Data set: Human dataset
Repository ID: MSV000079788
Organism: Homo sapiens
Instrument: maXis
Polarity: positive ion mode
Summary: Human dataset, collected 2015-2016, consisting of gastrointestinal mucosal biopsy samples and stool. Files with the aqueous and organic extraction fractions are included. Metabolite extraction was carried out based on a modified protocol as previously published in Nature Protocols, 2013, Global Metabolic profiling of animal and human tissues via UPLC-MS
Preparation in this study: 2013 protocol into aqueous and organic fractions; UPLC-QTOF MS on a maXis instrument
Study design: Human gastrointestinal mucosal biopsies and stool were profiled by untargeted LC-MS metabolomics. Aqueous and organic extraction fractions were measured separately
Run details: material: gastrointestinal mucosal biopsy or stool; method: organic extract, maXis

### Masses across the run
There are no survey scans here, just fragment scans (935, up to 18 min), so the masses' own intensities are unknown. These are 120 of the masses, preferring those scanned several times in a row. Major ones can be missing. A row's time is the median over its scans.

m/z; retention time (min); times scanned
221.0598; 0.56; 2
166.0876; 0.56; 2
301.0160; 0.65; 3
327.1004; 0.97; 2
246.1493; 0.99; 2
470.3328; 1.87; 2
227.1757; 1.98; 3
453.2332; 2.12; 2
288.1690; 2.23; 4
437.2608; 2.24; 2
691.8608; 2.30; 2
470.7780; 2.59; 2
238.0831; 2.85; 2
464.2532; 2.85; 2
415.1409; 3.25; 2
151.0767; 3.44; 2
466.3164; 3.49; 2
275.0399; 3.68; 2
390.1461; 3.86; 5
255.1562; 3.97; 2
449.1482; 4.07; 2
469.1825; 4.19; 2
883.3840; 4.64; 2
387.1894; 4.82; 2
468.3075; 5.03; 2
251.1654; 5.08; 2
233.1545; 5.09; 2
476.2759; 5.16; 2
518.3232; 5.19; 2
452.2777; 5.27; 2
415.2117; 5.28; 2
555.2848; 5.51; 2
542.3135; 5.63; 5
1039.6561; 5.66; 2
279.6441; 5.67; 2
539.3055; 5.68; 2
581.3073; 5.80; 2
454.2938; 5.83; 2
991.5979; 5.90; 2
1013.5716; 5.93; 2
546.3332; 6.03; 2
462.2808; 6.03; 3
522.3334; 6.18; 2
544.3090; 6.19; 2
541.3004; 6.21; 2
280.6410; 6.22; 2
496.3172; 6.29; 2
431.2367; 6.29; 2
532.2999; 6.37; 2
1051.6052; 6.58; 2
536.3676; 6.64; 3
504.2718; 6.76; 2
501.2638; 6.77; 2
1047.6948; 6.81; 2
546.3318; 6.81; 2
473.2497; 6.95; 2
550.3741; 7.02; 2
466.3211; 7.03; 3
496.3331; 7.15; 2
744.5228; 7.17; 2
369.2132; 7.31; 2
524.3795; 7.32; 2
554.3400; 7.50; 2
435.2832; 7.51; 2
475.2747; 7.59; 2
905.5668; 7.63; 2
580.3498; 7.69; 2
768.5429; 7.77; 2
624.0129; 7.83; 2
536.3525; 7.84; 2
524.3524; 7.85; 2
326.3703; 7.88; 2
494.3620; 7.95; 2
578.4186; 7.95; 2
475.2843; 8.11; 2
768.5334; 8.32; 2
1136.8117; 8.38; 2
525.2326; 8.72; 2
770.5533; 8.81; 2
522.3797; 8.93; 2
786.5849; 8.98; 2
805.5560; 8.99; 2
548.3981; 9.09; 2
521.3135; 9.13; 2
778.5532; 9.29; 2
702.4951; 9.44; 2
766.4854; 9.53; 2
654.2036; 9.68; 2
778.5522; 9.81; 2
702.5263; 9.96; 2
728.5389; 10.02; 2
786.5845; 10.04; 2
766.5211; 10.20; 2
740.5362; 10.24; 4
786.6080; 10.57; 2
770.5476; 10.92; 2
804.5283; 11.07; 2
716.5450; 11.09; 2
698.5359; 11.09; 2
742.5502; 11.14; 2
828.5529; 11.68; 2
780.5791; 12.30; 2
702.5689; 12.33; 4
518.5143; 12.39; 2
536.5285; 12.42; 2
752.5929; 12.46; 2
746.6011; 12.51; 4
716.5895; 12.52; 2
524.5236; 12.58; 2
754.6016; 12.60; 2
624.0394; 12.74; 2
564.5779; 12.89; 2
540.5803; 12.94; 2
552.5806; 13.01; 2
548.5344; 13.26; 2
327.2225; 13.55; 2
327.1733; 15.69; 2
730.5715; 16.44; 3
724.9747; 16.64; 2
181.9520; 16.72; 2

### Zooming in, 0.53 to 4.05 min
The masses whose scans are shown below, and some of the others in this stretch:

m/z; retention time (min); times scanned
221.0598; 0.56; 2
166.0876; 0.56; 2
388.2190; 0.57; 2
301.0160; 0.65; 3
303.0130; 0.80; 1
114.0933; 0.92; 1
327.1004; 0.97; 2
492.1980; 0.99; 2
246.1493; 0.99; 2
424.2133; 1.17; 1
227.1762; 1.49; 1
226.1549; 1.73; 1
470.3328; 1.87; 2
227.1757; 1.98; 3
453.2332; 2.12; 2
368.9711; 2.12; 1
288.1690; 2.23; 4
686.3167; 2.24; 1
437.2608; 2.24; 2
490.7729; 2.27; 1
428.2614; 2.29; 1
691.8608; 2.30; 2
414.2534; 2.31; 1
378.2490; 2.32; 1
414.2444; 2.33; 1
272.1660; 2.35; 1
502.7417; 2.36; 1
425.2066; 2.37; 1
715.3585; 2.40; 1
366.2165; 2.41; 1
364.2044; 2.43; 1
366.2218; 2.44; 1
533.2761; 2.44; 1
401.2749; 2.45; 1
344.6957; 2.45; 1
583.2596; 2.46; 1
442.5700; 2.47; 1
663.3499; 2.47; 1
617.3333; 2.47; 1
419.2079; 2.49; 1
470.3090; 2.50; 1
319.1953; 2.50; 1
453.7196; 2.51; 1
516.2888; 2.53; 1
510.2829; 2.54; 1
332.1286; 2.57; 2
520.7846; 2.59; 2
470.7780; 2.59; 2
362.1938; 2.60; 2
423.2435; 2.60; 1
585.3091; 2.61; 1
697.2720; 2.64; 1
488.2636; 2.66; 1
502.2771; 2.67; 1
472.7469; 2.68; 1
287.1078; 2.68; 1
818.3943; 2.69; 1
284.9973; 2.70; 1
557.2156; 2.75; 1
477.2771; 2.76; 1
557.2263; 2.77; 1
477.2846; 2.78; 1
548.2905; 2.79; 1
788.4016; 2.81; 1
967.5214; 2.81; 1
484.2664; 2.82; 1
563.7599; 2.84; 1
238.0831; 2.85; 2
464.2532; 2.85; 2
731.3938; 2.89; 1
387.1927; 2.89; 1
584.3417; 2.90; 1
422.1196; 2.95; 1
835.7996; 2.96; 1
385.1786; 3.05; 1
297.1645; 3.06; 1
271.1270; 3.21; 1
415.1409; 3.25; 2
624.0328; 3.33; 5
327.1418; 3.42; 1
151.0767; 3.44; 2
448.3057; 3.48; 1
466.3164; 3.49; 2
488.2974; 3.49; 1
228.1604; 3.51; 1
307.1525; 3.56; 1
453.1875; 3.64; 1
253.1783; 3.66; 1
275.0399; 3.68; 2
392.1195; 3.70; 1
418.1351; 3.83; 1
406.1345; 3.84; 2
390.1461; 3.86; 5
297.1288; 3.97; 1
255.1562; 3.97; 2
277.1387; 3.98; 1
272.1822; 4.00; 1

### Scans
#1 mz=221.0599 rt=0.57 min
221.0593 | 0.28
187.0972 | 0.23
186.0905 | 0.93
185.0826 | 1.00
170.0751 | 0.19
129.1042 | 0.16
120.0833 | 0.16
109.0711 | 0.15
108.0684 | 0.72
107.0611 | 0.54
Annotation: Likely formula C10H9ClN4 ([M+H]+, ion C10H10ClN4+). Estimated probability 0.75.
Possible structures for C10H9ClN4 [M+H]+ (probability): 4-N-(6-chloropyridazin-3-yl)benzene-1,4-diamine, Nc1ccc(Nc2ccc(Cl)nn2)cc1 (22%); other (78%)
Assigned peaks: 221.0593 precursor; 185.0826 C10H9N4+; 120.0833 C8H10N+; 107.0611 C6H7N2+

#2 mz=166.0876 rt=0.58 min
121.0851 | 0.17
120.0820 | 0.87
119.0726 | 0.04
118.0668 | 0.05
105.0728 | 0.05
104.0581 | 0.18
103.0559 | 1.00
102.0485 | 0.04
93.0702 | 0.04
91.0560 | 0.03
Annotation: [M+H]+ of C9H11NO2; best candidate, uncertain: Phenylalanine, NC(Cc1ccccc1)C(=O)O. Estimated probability 0.66.
Possible structures for C9H11NO2 [M+H]+ (probability): Phenylalanine, NC(Cc1ccccc1)C(=O)O (66%); other (34%)
Assigned peaks: 120.0820 C8H10N+; 118.0668 C8H8N+; 103.0559 C8H7+

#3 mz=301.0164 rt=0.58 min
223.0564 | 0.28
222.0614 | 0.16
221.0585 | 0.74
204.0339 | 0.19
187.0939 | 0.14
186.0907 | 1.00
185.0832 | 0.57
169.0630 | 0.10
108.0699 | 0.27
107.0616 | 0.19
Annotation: Ranked ion formulas (unconfirmed): C10H10ClN4O3S+ 0.12. Losses from the precursor: SO3 to 221.0585.

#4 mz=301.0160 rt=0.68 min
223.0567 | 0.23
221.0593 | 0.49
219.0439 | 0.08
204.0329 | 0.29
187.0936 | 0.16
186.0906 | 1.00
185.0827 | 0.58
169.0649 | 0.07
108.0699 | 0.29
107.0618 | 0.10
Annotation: Ranked ion formulas (unconfirmed): C10H10ClN4O3S+ 0.12. Losses from the precursor: SO3 to 221.0593.

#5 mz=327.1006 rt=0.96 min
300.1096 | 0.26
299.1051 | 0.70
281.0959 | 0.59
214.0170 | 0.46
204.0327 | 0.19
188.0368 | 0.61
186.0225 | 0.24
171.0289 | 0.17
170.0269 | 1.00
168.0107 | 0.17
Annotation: Ranked ion formulas (unconfirmed): C14H19N2O5S+ 0.67. Top candidate: [M+H]+ of C14H18N2O5S. Assuming C14H19N2O5S+: peaks explained: 299.1051 C13H19N2O4S+, 281.0959 C13H17N2O3S+, 214.0170 C8H8NO4S+, 204.0327 C7H10NO4S+, 186.0225 C7H8NO3S+, 170.0269 C7H8NO2S+. Losses from the precursor: CO to 299.1051, CH2O2 to 281.0959.

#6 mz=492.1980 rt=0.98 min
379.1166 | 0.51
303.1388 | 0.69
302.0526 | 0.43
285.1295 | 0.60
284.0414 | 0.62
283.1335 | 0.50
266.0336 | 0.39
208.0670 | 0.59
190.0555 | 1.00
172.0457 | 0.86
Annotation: Ranked ion formulas (unconfirmed): C21H35NO10P+ 0.08.

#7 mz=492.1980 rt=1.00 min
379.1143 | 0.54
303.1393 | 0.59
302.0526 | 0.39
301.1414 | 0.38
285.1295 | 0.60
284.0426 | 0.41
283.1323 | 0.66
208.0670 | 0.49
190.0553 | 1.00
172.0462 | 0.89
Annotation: Ranked ion formulas (unconfirmed): C21H35NO10P+ 0.09.

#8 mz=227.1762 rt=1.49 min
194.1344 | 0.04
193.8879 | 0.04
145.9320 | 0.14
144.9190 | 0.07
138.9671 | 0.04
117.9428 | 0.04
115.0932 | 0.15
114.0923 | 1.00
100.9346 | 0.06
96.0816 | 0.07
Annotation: Best ion formula, uncertain: C12H23N2O2+. This scan alone may not settle the call. Estimated probability 0.73.
Assigned peaks: 114.0923 C6H12NO+; 96.0816 C6H10N+

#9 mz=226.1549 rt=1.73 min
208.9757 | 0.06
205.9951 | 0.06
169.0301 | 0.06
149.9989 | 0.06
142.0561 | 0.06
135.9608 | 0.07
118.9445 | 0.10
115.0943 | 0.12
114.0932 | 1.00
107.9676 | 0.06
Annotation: Best ion formula, uncertain: C11H20N3O2+. This ion alone may not settle the call. Estimated probability 0.59.
Assigned peaks: 114.0932 C6H12NO+

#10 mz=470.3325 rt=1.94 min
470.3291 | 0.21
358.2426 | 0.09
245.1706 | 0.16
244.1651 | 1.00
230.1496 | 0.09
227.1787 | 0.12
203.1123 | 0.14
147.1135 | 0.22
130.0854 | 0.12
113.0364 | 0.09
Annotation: Unassigned.

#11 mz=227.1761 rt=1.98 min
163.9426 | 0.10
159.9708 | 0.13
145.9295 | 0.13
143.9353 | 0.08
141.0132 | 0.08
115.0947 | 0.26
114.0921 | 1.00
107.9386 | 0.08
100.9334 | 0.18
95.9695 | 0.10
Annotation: Best ion formula, uncertain: C12H23N2O2+. This scan alone may not settle the call. Estimated probability 0.77.
Assigned peaks: 114.0921 C6H12NO+

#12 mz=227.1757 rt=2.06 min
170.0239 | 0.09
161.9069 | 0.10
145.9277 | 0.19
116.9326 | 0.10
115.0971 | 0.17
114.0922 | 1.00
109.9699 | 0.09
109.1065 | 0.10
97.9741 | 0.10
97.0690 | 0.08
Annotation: Best ion formula, uncertain: C12H23N2O2+. This scan alone may not settle the call. Estimated probability 0.76.
Assigned peaks: 114.0922 C6H12NO+

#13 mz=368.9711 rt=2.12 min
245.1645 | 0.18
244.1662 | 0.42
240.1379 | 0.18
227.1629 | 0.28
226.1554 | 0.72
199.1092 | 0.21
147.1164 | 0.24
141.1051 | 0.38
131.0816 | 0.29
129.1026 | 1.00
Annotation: Unknown.

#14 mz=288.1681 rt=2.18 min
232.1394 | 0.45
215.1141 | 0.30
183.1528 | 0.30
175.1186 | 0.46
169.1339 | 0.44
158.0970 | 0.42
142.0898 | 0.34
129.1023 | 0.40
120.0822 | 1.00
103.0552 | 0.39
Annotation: No confident match or formula.

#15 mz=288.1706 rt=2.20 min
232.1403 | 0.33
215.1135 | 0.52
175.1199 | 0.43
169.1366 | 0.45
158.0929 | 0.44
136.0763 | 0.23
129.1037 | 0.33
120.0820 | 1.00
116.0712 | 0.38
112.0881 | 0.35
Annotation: By mass alone: 116.0712 C5H10NO2+.

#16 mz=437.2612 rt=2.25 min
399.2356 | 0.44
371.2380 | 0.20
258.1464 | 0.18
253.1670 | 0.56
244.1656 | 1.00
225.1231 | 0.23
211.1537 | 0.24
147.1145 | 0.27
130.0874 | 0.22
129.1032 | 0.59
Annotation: Ranked ion formulas (unconfirmed): C18H37N4O8+ 0.08.

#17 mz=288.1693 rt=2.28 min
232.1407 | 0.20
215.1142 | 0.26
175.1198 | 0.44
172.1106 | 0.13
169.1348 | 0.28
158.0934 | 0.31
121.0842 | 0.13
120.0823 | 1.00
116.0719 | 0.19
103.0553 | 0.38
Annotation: By mass alone: 116.0719 C5H10NO2+.

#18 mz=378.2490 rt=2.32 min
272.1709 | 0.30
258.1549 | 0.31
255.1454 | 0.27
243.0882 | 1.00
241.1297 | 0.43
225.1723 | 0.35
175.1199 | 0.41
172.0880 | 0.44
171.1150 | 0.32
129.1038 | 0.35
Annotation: No confident match or formula.

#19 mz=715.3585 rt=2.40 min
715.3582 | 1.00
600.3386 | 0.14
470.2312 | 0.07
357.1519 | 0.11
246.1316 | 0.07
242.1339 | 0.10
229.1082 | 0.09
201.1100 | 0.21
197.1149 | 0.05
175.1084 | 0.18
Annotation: No confident match or formula.

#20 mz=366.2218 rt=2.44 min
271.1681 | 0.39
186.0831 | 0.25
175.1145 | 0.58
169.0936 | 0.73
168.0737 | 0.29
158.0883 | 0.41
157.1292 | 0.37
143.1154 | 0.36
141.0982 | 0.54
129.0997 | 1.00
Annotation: Unknown.

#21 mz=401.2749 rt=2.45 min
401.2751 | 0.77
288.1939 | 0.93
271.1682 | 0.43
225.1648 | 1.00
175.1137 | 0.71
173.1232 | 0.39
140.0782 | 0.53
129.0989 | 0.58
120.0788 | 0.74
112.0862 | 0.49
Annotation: No annotation.

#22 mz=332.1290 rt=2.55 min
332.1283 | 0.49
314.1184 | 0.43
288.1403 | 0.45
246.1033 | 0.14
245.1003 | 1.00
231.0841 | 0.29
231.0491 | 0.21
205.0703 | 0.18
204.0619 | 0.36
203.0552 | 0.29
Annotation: Losses from the precursor: H2O to 314.1184, CO2 to 288.1403.

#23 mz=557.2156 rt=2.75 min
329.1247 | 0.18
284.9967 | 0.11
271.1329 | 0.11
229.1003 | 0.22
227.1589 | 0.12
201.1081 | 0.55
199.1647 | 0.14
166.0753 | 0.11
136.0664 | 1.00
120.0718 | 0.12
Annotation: Best ion formula, uncertain: C25H34N4NaO9+. This ion alone may not settle the call. Estimated probability 0.68.
Assigned peaks: 284.9967 C7H6N2NaO9+

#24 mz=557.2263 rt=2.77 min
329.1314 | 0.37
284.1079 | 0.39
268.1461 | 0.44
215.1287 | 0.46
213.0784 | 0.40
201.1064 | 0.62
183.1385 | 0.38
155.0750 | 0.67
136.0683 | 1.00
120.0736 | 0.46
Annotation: Best ion formula, uncertain: C25H34N4NaO9+. This ion alone may not settle the call. Estimated probability 0.58.

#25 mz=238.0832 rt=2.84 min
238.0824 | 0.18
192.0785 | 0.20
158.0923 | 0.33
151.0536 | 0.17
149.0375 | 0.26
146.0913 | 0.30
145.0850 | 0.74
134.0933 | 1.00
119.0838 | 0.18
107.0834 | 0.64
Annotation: Ranked ion formulas (unconfirmed): C10H12N3O4+ 0.89. Top candidate: [M+H]+ of C10H11N3O4. Losses from the precursor: CH2O2 to 192.0785.

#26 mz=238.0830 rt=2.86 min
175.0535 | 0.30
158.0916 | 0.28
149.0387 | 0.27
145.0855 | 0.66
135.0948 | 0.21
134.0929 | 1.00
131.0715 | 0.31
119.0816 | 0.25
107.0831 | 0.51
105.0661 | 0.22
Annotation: Ranked ion formulas (unconfirmed): C10H12N3O4+ 0.86. Top candidate: [M+H]+ of C10H11N3O4.

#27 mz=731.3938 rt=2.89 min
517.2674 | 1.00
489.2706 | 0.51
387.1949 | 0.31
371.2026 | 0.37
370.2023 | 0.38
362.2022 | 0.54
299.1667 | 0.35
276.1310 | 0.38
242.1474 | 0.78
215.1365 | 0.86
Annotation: Unassigned.

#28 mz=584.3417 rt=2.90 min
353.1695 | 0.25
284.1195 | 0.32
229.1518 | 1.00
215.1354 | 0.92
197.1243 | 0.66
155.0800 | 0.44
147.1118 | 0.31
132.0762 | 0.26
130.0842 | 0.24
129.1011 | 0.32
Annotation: By mass alone: 147.1118 C6H15N2O2+.

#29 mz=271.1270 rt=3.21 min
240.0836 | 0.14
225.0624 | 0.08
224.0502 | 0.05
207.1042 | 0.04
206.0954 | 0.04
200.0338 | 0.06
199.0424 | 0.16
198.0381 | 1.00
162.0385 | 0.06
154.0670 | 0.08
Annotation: Ranked ion formulas (unconfirmed): C16H19N2S+ 0.56. Top candidate: [M+H]+ of C16H18N2S. Assuming C16H19N2S+: assigned ions: 240.0836 C15H14NS+, 206.0954 C15H12N+, 198.0381 C12H8NS+, 162.0385 C9H8NS+, 154.0670 C11H8N+.

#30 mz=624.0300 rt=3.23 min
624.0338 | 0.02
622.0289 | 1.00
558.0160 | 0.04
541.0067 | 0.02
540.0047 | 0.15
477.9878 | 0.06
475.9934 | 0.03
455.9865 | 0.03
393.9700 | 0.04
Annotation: Reads as inorganic or metal-containing ion. This scan alone may not settle the call. Estimated probability 0.75.

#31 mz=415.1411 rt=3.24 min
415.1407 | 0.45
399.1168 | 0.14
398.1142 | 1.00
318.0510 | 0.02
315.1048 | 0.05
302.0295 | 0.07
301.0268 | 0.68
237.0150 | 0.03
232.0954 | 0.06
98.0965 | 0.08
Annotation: Best ion formula, uncertain: C17H21F6N2O3+. This scan alone may not settle the call.

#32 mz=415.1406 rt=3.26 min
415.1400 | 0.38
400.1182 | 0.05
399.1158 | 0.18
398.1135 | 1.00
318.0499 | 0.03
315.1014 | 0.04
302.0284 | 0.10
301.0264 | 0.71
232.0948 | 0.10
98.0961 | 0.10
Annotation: Best ion formula, uncertain: C17H21F6N2O3+. This scan alone may not settle the call.

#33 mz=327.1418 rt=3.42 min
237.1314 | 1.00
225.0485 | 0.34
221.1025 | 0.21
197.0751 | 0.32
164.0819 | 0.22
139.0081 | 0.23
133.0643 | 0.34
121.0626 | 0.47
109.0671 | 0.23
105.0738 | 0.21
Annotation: By mass alone: 109.0671 C7H9O+.

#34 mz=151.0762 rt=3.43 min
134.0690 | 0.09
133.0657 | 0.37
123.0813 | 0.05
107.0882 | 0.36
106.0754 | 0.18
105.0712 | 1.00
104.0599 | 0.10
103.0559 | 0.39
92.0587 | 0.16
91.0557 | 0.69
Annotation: Likely formula C9H10O2 ([M+H]+, ion C9H11O2+). Estimated probability 0.99. Class: Benzene and substituted derivatives.
Possible structures for C9H10O2 [M+H]+ (probability): 3,5-dimethylbenzoic acid, Cc1cc(C)cc(C(=O)O)c1 (12%); 3,4-Dimethylbenzoic acid, Cc1ccc(C(=O)O)cc1C (5%); 2,4-dimethylbenzoic acid, Cc1ccc(C(=O)O)c(C)c1 (4%); other (79%)
Assigned peaks: 133.0657 C9H9O+; 123.0813 C8H11O+; 105.0712 C8H9+; 103.0559 C8H7+; 91.0557 C7H7+

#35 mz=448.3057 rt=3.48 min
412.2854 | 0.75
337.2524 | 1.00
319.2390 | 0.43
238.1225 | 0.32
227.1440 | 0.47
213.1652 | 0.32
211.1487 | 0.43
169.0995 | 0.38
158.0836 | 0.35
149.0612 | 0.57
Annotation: Ion formula C26H42NO5+; adduct and structure open. Estimated probability 1.00. Class: Steroids and steroid derivatives.
Assigned peaks: 412.2854 C26H38NO3+; 337.2524 C24H33O+; 238.1225 C16H16NO+; 227.1440 C16H19O+; 213.1652 C16H21+; 211.1487 C16H19+; 158.0836 C7H12NO3+; 149.0612 C9H9O2+

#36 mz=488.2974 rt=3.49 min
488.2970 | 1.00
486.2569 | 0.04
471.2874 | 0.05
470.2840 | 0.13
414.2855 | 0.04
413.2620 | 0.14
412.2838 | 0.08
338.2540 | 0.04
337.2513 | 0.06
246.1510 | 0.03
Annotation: Best ion formula, uncertain: C26H43NNaO6+.

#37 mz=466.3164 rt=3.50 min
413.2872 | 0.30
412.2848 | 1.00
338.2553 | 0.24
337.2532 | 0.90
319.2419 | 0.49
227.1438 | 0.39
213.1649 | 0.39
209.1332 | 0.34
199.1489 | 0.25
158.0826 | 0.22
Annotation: glycocholic acid, C26H43NO6, [M+H]+, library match (level 2). SMILES CC(CCC(=O)NCC(=O)O)C1CCC2C3C(O)CC4CC(O)CCC4(C)C3CC(O)C12C Regioisomers cannot be ruled out by MS2. (Steroids and steroid derivatives).
Assigned peaks: 412.2848 C26H38NO3+; 337.2532 C24H33O+; 319.2419 C24H31+; 227.1438 C16H19O+; 213.1649 C16H21+; 209.1332 C16H17+; 199.1489 C15H19+; 158.0826 C7H12NO3+

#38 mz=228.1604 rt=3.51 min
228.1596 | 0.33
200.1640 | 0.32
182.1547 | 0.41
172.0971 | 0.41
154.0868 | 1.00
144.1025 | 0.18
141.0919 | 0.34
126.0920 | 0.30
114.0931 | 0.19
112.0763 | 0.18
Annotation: Likely formula C12H21NO3 ([M+H]+, ion C12H22NO3+). Estimated probability 0.85.
Assigned peaks: 228.1596 precursor; 200.1640 C11H22NO2+; 182.1547 C11H20NO+; 172.0971 C8H14NO3+; 154.0868 C8H12NO2+; 144.1025 C7H14NO2+; 141.0919 C8H13O2+; 126.0920 C7H12NO+; 114.0931 C6H12NO+; 112.0763 C6H10NO+

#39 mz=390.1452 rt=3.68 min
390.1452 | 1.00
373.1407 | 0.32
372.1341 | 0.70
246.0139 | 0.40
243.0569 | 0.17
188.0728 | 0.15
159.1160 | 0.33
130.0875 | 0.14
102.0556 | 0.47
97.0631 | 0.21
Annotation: Ranked ion formulas (unconfirmed): C20H19F3N3O2+ 0.49. Losses from the precursor: H2O to 372.1341. By mass alone: 102.0556 C4H8NO2+.

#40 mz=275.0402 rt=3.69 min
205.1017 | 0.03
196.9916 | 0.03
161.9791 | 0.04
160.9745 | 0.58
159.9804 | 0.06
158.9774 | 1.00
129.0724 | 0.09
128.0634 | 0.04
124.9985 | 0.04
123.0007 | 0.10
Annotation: Best ion formula, uncertain: C16H13Cl2+. Estimated probability 0.65.
Assigned peaks: 158.9774 C7H5Cl2+; 129.0724 C10H9+; 123.0007 C7H4Cl+

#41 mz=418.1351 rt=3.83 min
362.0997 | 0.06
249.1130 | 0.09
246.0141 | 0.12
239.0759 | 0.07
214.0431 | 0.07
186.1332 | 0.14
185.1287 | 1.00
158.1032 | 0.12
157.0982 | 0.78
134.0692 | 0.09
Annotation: Best ion formula, uncertain: C21H25ClN3O2S+. Estimated probability 0.57. Class: Benzothiazines.
Assigned peaks: 362.0997 C19H21ClNO2S+; 246.0141 C13H9ClNS+; 185.1287 C9H17N2O2+; 157.0982 C7H13N2O2+

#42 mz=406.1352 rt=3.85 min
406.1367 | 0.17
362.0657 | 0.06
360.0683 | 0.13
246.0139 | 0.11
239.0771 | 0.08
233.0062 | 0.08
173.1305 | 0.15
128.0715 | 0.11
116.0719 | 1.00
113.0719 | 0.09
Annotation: By mass alone: 116.0719 C5H10NO2+.

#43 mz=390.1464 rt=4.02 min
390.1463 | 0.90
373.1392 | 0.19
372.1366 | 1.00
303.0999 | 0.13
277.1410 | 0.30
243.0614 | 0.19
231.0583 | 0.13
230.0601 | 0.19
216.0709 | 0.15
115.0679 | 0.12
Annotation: Ranked ion formulas (unconfirmed): C20H19F3N3O2+ 0.21. Losses from the precursor: H2O to 372.1366.

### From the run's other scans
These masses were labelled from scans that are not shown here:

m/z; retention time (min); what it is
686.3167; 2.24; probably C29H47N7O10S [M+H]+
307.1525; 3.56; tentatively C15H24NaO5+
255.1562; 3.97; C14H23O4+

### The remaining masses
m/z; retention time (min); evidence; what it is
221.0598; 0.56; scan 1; probably C10H9ClN4 [M+H]+
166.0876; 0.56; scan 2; tentatively Phenylalanine, C9H11NO2 [M+H]+
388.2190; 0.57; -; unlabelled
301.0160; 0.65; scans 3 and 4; unlabelled
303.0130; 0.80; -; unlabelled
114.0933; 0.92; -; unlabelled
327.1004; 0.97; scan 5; unlabelled
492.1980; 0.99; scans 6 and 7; unlabelled
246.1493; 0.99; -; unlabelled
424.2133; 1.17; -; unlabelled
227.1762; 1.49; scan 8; tentatively C12H23N2O2+
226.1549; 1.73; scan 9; tentatively C11H20N3O2+
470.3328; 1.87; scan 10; unlabelled
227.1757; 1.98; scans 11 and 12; tentatively C12H23N2O2+
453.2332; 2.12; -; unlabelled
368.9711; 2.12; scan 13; unlabelled
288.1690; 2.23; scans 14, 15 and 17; unlabelled
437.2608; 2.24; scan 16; unlabelled
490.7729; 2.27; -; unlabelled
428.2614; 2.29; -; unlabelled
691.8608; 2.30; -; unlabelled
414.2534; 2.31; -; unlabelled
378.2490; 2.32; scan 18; unlabelled
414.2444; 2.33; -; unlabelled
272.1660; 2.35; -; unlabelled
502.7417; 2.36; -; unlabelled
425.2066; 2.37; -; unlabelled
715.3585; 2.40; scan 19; unlabelled
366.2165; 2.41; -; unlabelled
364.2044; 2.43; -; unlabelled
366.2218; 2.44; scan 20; unlabelled
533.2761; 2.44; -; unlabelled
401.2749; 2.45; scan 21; unlabelled
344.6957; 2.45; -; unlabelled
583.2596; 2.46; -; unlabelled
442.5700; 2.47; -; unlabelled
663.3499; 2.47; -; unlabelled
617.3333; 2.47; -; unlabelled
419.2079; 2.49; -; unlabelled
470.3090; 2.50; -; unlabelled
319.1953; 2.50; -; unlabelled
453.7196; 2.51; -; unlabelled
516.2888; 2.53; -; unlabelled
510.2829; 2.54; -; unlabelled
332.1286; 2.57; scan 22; unlabelled
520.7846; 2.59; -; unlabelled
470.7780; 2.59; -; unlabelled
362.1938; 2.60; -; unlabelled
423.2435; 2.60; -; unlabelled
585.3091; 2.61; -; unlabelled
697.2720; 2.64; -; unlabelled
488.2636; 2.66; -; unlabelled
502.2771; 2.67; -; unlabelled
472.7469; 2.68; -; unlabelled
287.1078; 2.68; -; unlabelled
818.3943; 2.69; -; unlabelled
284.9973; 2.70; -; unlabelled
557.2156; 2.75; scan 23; tentatively C25H34N4NaO9+
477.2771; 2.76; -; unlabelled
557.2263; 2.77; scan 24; tentatively C25H34N4NaO9+
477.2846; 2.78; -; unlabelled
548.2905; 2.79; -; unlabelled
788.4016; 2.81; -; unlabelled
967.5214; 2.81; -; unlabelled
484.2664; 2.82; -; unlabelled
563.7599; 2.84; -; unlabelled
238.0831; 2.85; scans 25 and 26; unlabelled
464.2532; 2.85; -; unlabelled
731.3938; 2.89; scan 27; unlabelled
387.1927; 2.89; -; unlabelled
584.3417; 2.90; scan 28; unlabelled
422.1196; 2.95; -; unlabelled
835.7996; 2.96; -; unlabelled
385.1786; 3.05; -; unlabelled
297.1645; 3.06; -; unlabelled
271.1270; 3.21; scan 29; unlabelled
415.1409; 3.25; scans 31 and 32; tentatively C17H21F6N2O3+
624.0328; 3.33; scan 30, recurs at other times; probably an inorganic or metal-containing ion (perhaps background, or a peak's tail)
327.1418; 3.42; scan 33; unlabelled
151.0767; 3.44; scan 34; probably C9H10O2 [M+H]+
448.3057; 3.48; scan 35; C26H42NO5+
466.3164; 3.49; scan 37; putatively glycocholic acid, C26H43NO6 [M+H]+
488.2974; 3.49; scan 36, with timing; probably [M+Na]+ of the molecule that gives 466.3164 (putatively glycocholic acid)
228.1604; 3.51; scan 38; probably C12H21NO3 [M+H]+
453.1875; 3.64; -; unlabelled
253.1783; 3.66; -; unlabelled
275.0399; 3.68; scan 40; tentatively C16H13Cl2+
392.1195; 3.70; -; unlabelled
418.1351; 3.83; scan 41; tentatively C21H25ClN3O2S+
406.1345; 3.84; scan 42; unlabelled
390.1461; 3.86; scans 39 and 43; unlabelled
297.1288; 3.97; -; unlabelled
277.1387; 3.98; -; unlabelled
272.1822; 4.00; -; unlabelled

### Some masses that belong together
- At 3.49 min, 2 masses probably come from one molecule, putatively glycocholic acid (C26H43NO6): 466.3164 [M+H]+ and 488.2974 [M+Na]+.